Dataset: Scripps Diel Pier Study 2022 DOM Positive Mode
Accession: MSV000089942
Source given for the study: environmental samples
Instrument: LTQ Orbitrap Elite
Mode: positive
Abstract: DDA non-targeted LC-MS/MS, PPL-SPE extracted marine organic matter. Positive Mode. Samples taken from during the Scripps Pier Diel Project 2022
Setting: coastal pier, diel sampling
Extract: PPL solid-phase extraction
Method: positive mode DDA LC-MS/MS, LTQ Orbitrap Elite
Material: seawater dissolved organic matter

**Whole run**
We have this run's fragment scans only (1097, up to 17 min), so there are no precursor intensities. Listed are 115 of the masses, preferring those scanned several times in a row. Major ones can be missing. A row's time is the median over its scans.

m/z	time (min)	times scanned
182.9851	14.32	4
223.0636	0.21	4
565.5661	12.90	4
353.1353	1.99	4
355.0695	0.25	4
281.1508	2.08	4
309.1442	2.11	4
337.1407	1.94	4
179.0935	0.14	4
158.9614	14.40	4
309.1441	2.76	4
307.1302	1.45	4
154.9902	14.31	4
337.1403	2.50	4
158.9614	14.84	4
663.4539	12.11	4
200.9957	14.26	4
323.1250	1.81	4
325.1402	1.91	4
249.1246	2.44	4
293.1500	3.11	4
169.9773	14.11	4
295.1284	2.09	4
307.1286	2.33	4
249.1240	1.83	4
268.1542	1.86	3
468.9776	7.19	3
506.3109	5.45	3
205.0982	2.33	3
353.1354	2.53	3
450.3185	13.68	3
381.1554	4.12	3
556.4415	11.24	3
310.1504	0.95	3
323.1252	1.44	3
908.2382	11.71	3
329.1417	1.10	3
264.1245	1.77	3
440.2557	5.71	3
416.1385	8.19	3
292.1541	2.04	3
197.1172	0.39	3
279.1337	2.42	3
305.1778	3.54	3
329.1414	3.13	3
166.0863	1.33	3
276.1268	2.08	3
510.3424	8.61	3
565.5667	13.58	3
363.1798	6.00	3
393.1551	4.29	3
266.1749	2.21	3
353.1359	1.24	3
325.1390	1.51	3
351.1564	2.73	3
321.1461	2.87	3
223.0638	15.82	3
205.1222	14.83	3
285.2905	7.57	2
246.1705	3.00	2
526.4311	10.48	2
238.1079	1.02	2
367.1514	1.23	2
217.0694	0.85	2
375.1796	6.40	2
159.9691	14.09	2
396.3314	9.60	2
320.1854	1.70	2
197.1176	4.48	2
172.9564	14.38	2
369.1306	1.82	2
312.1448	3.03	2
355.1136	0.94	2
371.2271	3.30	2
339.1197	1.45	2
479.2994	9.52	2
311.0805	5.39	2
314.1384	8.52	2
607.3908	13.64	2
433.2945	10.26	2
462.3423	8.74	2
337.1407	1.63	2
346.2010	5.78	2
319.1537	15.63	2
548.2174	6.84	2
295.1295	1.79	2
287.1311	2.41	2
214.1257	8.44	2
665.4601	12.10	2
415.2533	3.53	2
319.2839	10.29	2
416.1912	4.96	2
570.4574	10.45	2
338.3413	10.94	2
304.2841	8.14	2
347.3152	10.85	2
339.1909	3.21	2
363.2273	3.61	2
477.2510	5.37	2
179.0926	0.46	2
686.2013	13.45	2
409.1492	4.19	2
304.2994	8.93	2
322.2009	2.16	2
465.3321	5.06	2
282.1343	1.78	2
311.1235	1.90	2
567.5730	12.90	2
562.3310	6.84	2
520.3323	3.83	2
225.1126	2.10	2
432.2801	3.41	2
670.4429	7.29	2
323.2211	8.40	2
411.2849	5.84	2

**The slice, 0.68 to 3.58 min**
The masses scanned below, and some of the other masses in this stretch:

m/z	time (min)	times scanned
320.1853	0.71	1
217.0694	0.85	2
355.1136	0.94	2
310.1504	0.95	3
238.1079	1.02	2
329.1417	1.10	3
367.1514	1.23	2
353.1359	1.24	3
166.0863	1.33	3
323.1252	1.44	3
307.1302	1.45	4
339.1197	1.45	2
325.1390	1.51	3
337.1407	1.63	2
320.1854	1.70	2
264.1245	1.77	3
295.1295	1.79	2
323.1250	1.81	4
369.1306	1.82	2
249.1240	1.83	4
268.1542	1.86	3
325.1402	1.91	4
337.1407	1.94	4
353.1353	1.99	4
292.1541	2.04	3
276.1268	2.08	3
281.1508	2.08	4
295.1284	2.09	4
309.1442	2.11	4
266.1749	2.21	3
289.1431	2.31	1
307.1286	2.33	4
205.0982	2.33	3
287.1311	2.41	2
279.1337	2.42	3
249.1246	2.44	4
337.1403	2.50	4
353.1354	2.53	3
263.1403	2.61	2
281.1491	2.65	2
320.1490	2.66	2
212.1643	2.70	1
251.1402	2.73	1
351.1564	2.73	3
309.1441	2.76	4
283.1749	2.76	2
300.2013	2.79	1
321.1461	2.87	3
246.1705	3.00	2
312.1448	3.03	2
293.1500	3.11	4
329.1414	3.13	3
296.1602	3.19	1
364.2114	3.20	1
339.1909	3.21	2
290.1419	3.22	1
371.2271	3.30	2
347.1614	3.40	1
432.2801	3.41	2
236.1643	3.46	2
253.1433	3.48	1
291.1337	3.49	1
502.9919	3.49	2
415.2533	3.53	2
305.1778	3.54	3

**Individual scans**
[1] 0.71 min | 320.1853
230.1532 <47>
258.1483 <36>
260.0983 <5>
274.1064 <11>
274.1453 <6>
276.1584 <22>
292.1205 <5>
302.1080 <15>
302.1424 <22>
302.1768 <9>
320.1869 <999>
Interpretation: Tentative formulas, best first: C18H26NO4+, score 0.89. If right, neutral C18H25NO4, [M+H]+. If C18H26NO4+: fragments: 276.1584 C16H22NO3+, 258.1483 C16H20NO2+, 230.1532 C15H20NO+.

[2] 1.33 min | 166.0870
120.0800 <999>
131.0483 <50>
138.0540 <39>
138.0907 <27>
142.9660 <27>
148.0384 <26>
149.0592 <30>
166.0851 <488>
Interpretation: Small ions: 120.0800 C8H10N+.

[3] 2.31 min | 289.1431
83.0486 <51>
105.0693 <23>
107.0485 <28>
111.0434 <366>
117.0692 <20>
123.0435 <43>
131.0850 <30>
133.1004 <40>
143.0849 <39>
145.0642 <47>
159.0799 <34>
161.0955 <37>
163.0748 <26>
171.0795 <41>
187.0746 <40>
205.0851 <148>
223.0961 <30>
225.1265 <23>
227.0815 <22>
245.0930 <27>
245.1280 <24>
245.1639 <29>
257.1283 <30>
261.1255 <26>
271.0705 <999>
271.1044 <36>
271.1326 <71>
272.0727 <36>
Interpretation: Small ions: 111.0434 C6H7O2+, 83.0486 C5H7O+.

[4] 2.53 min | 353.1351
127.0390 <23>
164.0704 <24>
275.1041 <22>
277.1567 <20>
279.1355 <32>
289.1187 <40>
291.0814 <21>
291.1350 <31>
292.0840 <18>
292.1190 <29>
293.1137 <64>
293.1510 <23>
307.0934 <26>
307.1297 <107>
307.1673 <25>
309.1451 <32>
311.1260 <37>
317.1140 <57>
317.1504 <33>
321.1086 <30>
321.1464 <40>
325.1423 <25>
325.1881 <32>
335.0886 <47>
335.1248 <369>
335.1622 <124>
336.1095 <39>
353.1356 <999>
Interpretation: Likely metal adduct ion. Estimated probability 0.52.

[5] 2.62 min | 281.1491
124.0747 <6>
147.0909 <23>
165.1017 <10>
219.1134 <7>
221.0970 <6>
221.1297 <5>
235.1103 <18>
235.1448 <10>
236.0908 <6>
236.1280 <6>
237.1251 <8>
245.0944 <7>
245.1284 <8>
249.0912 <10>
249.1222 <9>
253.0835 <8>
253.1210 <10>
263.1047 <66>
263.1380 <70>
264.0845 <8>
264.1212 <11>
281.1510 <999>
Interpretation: Mass differences fit NH3 to 264.1212, H2O to 263.1380, CH4O to 249.1222, 2 H2O to 245.1284. Small ions: 165.1017 C9H13N2O+, 147.0909 C9H11N2+, 124.0747 C7H10NO+.

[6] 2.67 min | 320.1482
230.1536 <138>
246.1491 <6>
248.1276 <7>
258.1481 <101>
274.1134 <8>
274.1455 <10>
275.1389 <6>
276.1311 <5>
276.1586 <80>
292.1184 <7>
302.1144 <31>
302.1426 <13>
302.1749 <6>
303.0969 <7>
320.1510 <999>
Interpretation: Mass differences fit CO2 to 276.1586. Tentative formulas, best first: C17H22NO5+, score 0.70. If right, neutral C17H21NO5, [M+H]+. If C17H22NO5+: assigned product ions: 276.1586 C16H22NO3+, 258.1481 C16H20NO2+, 248.1276 C14H18NO3+, 230.1536 C15H20NO+.

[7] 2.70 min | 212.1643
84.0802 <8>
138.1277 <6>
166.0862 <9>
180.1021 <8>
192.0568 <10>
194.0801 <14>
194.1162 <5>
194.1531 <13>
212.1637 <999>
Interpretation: Best ion formula, uncertain: C12H22NO2+.

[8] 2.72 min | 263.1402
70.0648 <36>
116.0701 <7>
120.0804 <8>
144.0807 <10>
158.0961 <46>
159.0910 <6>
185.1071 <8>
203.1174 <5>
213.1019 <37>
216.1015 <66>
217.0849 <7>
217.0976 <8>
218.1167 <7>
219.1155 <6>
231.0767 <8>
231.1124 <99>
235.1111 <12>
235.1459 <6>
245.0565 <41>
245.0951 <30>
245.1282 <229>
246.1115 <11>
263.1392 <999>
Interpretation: Mass differences fit H2O to 245.1282, CH4O to 231.1124. Small ions: 158.0961 C11H12N+, 70.0648 C4H8N+.

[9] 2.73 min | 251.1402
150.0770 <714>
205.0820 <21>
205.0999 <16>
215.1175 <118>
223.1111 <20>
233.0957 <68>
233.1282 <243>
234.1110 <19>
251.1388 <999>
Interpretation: Mass differences fit H2O to 233.1282, 2 H2O to 215.1175.

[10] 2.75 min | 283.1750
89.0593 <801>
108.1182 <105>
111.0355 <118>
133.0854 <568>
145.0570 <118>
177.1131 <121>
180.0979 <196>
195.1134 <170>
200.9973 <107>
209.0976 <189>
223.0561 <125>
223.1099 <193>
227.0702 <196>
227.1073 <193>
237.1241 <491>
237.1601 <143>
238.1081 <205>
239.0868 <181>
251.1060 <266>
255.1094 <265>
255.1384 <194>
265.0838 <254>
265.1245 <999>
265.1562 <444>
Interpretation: Small ions: 133.0854 C6H13O3+, 89.0593 C4H9O2+.

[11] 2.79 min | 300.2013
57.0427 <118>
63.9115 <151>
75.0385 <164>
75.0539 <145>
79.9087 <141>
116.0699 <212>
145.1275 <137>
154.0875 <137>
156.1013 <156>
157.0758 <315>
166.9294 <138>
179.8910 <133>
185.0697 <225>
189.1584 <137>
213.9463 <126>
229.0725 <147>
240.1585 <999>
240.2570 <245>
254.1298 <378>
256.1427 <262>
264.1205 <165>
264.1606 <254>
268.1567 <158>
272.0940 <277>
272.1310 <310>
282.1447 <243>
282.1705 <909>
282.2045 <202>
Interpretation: Best ion formula, uncertain: C12H30NO7+. This scan alone may not settle the call.

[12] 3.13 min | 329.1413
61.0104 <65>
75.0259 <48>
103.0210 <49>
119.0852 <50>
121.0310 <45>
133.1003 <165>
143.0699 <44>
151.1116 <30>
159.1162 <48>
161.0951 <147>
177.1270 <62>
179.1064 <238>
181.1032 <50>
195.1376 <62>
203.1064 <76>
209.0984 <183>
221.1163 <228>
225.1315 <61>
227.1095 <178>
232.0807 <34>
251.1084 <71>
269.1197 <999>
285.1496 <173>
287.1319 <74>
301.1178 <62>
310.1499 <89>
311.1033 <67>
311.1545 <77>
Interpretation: Mass differences fit CO2 to 285.1496, C2H4O2 to 269.1197. Tentative formulas, best first: C16H25O5S+, score 0.76. If right, neutral C16H24O5S, [M+H]+. If C16H25O5S+: assigned ions: 269.1197 C14H21O3S+, 251.1084 C14H19O2S+, 227.1095 C12H19O2S+, 221.1163 C13H17O3+, 209.0984 C12H17OS+, 203.1064 C13H15O2+, 195.1376 C12H19O2+, 181.1032 C11H17S+, 179.1064 C11H15O2+, 177.1270 C12H17O+, 161.0951 C11H13O+, 159.1162 C12H15+, 143.0699 C7H11O3+, 133.1003 C10H13+, 121.0310 C4H9O2S+, 119.0852 C9H11+, 103.0210 C4H7OS+, 75.0259 C3H7S+, 61.0104 C2H5S+.

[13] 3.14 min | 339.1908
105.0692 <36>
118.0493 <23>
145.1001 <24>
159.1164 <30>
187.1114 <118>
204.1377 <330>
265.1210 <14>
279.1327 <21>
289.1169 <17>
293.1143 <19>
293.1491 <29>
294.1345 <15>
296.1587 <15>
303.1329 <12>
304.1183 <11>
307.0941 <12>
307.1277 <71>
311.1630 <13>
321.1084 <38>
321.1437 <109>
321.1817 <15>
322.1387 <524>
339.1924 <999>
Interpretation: Small ions: 159.1164 C12H15+, 105.0692 C8H9+.

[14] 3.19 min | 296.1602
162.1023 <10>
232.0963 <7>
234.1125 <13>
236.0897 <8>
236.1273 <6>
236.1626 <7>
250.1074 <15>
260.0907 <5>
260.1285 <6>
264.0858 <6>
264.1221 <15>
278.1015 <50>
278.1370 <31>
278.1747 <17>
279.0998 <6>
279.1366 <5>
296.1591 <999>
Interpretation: Best ion formula, uncertain: C14H22N3O4+. This scan alone may not settle the call.

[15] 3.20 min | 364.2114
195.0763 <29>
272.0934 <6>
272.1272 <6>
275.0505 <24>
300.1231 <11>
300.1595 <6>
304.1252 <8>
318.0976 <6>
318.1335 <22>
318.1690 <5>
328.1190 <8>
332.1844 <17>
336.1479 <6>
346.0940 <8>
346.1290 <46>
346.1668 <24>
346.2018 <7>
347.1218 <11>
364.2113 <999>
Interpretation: Mass differences fit CH4O to 332.1844, C2H6O to 318.1690.

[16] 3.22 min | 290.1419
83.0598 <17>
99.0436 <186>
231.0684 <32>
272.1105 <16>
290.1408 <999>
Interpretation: Ion formula C13H24NO4S+; adduct and structure open. This scan alone may not settle the call. Estimated probability 0.93.
Fragment ions:
99.0436: C5H7O2+
231.0684: C10H15O4S+ loss of C3H9N
290.1408: C13H24NO4S+ precursor

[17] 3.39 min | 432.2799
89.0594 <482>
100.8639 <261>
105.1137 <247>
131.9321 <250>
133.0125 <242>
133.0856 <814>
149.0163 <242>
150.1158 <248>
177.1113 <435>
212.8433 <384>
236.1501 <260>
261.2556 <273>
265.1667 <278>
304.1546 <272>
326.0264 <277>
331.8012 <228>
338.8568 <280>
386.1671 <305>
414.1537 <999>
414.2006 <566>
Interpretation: Ion formula C18H42NO10+; adduct and structure open. This scan alone may not settle the call.

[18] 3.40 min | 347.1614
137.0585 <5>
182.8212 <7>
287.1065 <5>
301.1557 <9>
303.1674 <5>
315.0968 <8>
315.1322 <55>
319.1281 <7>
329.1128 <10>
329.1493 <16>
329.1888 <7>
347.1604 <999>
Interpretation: [M+H]+ of C18H22N2O5; best candidate, uncertain: COc1cc(-c2nc3c(n2O)C(=O)CC(C)(C)C3)cc(OC)c1OC. Estimated probability 0.68.
Candidates for C18H22N2O5 [M+H]+, with the chance of each:
COc1cc(-c2nc3c(n2O)C(=O)CC(C)(C)C3)cc(OC)c1OC: 68%
not listed: 32%
Fragment ions:
137.0585: C8H9O2+
315.1322: C17H19N2O4+ loss of CH4O
319.1281: C16H19N2O5+ loss of C2H4
329.1493: C18H21N2O4+ loss of H2O
347.1604: C18H23N2O5+ precursor

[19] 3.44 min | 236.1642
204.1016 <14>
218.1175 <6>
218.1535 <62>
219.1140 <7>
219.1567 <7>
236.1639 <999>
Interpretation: Ion C14H22NO2+, likely [M+H]+ of C14H21NO2; structure open. Estimated probability 0.89.
Candidates for C14H21NO2 [M+H]+, with the chance of each:
N,O-Didesmethyltramadol, CNCC1CCCCC1(O)c1cccc(O)c1: 10%
6-(2-phenylethylamino)hexanoic acid, O=C(O)CCCCCNCCc1ccccc1: 7%
not listed: 83%
Fragment ions:
218.1535: C14H20NO+ loss of H2O
236.1639: C14H22NO2+ precursor

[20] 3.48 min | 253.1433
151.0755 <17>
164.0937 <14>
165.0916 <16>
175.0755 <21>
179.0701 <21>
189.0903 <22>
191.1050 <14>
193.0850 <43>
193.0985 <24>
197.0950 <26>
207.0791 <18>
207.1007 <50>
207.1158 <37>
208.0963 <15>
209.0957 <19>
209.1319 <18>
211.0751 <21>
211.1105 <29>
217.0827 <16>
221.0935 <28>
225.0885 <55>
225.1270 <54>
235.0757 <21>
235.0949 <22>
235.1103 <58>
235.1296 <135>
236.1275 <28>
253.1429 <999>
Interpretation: Ion C14H21O4+, likely [M+H]+ of C14H20O4; structure open.

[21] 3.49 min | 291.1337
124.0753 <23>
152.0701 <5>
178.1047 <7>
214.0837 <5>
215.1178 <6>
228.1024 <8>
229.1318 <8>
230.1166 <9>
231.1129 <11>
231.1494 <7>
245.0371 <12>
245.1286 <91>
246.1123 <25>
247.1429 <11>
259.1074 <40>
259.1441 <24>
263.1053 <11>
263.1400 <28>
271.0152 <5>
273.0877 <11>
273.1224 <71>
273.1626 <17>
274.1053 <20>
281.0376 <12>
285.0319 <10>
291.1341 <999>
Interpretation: Ion formula C15H19N2O4+; adduct and structure open.

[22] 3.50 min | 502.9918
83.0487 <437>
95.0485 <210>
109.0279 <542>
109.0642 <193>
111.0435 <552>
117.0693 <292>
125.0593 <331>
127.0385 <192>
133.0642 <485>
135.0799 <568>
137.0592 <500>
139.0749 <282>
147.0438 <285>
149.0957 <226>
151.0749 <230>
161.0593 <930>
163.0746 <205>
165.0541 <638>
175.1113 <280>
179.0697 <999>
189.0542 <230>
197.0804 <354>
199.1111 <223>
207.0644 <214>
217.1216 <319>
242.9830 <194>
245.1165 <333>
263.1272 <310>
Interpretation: Small ions: 151.0749 C9H11O2+, 149.0957 C10H13O+, 139.0749 C8H11O2+, 137.0592 C8H9O2+, 135.0799 C9H11O+, 127.0385 C6H7O3+, 125.0593 C7H9O2+, 117.0693 C9H9+, 111.0435 C6H7O2+, 109.0642 C7H9O+, 109.0279 C6H5O2+, 95.0485 C6H7O+, 83.0487 C5H7O+.

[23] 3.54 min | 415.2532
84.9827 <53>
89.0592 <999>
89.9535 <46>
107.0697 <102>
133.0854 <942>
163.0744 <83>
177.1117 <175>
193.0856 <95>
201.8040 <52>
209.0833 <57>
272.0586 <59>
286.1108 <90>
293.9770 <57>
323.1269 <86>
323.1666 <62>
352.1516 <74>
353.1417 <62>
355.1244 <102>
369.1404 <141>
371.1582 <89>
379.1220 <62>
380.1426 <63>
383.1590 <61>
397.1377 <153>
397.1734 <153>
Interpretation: [M+H]+ of C18H38O10; best candidate, uncertain: Nonaethylene glycol, OCCOCCOCCOCCOCCOCCOCCOCCOCCO. Estimated probability 0.58. Class: Organooxygen compounds.
Candidates for C18H38O10 [M+H]+, with the chance of each:
Nonaethylene glycol, OCCOCCOCCOCCOCCOCCOCCOCCOCCO: 58%
not listed: 42%
Fragment ions:
89.0592: C4H9O2+
107.0697: C4H11O3+
133.0854: C6H13O3+
163.0744: C10H11O2+
177.1117: C8H17O4+
193.0856: C11H13O3+

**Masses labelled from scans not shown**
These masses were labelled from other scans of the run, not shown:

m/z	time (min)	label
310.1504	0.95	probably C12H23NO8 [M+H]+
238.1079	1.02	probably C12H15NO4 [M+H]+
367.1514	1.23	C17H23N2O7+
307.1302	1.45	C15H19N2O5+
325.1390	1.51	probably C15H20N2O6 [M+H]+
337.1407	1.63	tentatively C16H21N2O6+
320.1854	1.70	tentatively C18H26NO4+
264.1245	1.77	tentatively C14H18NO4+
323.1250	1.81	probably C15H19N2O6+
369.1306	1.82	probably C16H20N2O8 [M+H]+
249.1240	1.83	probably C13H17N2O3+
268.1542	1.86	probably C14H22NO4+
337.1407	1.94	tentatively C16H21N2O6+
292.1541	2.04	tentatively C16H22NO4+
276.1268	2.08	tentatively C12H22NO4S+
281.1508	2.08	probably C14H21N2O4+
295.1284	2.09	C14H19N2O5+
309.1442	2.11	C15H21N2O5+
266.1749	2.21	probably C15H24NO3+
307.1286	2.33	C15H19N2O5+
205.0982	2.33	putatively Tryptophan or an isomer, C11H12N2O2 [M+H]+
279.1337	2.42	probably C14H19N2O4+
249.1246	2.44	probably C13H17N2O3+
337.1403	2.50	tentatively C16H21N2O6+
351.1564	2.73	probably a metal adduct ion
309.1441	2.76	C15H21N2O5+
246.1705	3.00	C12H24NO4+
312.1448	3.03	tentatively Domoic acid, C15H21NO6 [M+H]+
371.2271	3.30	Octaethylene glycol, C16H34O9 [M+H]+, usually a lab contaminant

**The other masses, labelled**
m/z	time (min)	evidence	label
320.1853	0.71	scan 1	no label
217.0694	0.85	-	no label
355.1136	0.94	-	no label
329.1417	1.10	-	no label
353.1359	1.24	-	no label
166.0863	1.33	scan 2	no label
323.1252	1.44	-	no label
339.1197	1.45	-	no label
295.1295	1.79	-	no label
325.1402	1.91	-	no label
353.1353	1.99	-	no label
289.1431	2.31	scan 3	no label
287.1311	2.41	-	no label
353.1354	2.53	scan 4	probably a metal adduct ion
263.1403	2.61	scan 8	no label
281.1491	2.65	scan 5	no label
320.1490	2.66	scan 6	no label
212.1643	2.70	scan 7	tentatively C12H22NO2+
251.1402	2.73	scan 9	no label
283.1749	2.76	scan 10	no label
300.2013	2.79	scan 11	tentatively C12H30NO7+
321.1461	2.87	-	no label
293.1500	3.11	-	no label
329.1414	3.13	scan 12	no label
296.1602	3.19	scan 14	tentatively C14H22N3O4+
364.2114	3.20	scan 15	no label
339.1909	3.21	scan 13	no label
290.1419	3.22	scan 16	probably C13H24NO4S+
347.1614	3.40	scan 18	tentatively COc1cc(-c2nc3c(n2O)C(=O)CC(C)(C)C3)cc(OC)c1OC, C18H22N2O5 [M+H]+
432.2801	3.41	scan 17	probably C18H42NO10+
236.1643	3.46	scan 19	probably C14H21NO2 [M+H]+
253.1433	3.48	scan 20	probably C14H20O4 [M+H]+
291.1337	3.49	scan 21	probably C15H19N2O4+
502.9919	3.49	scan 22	no label
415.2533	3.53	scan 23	tentatively Nonaethylene glycol, C18H38O10 [M+H]+, usually a lab contaminant
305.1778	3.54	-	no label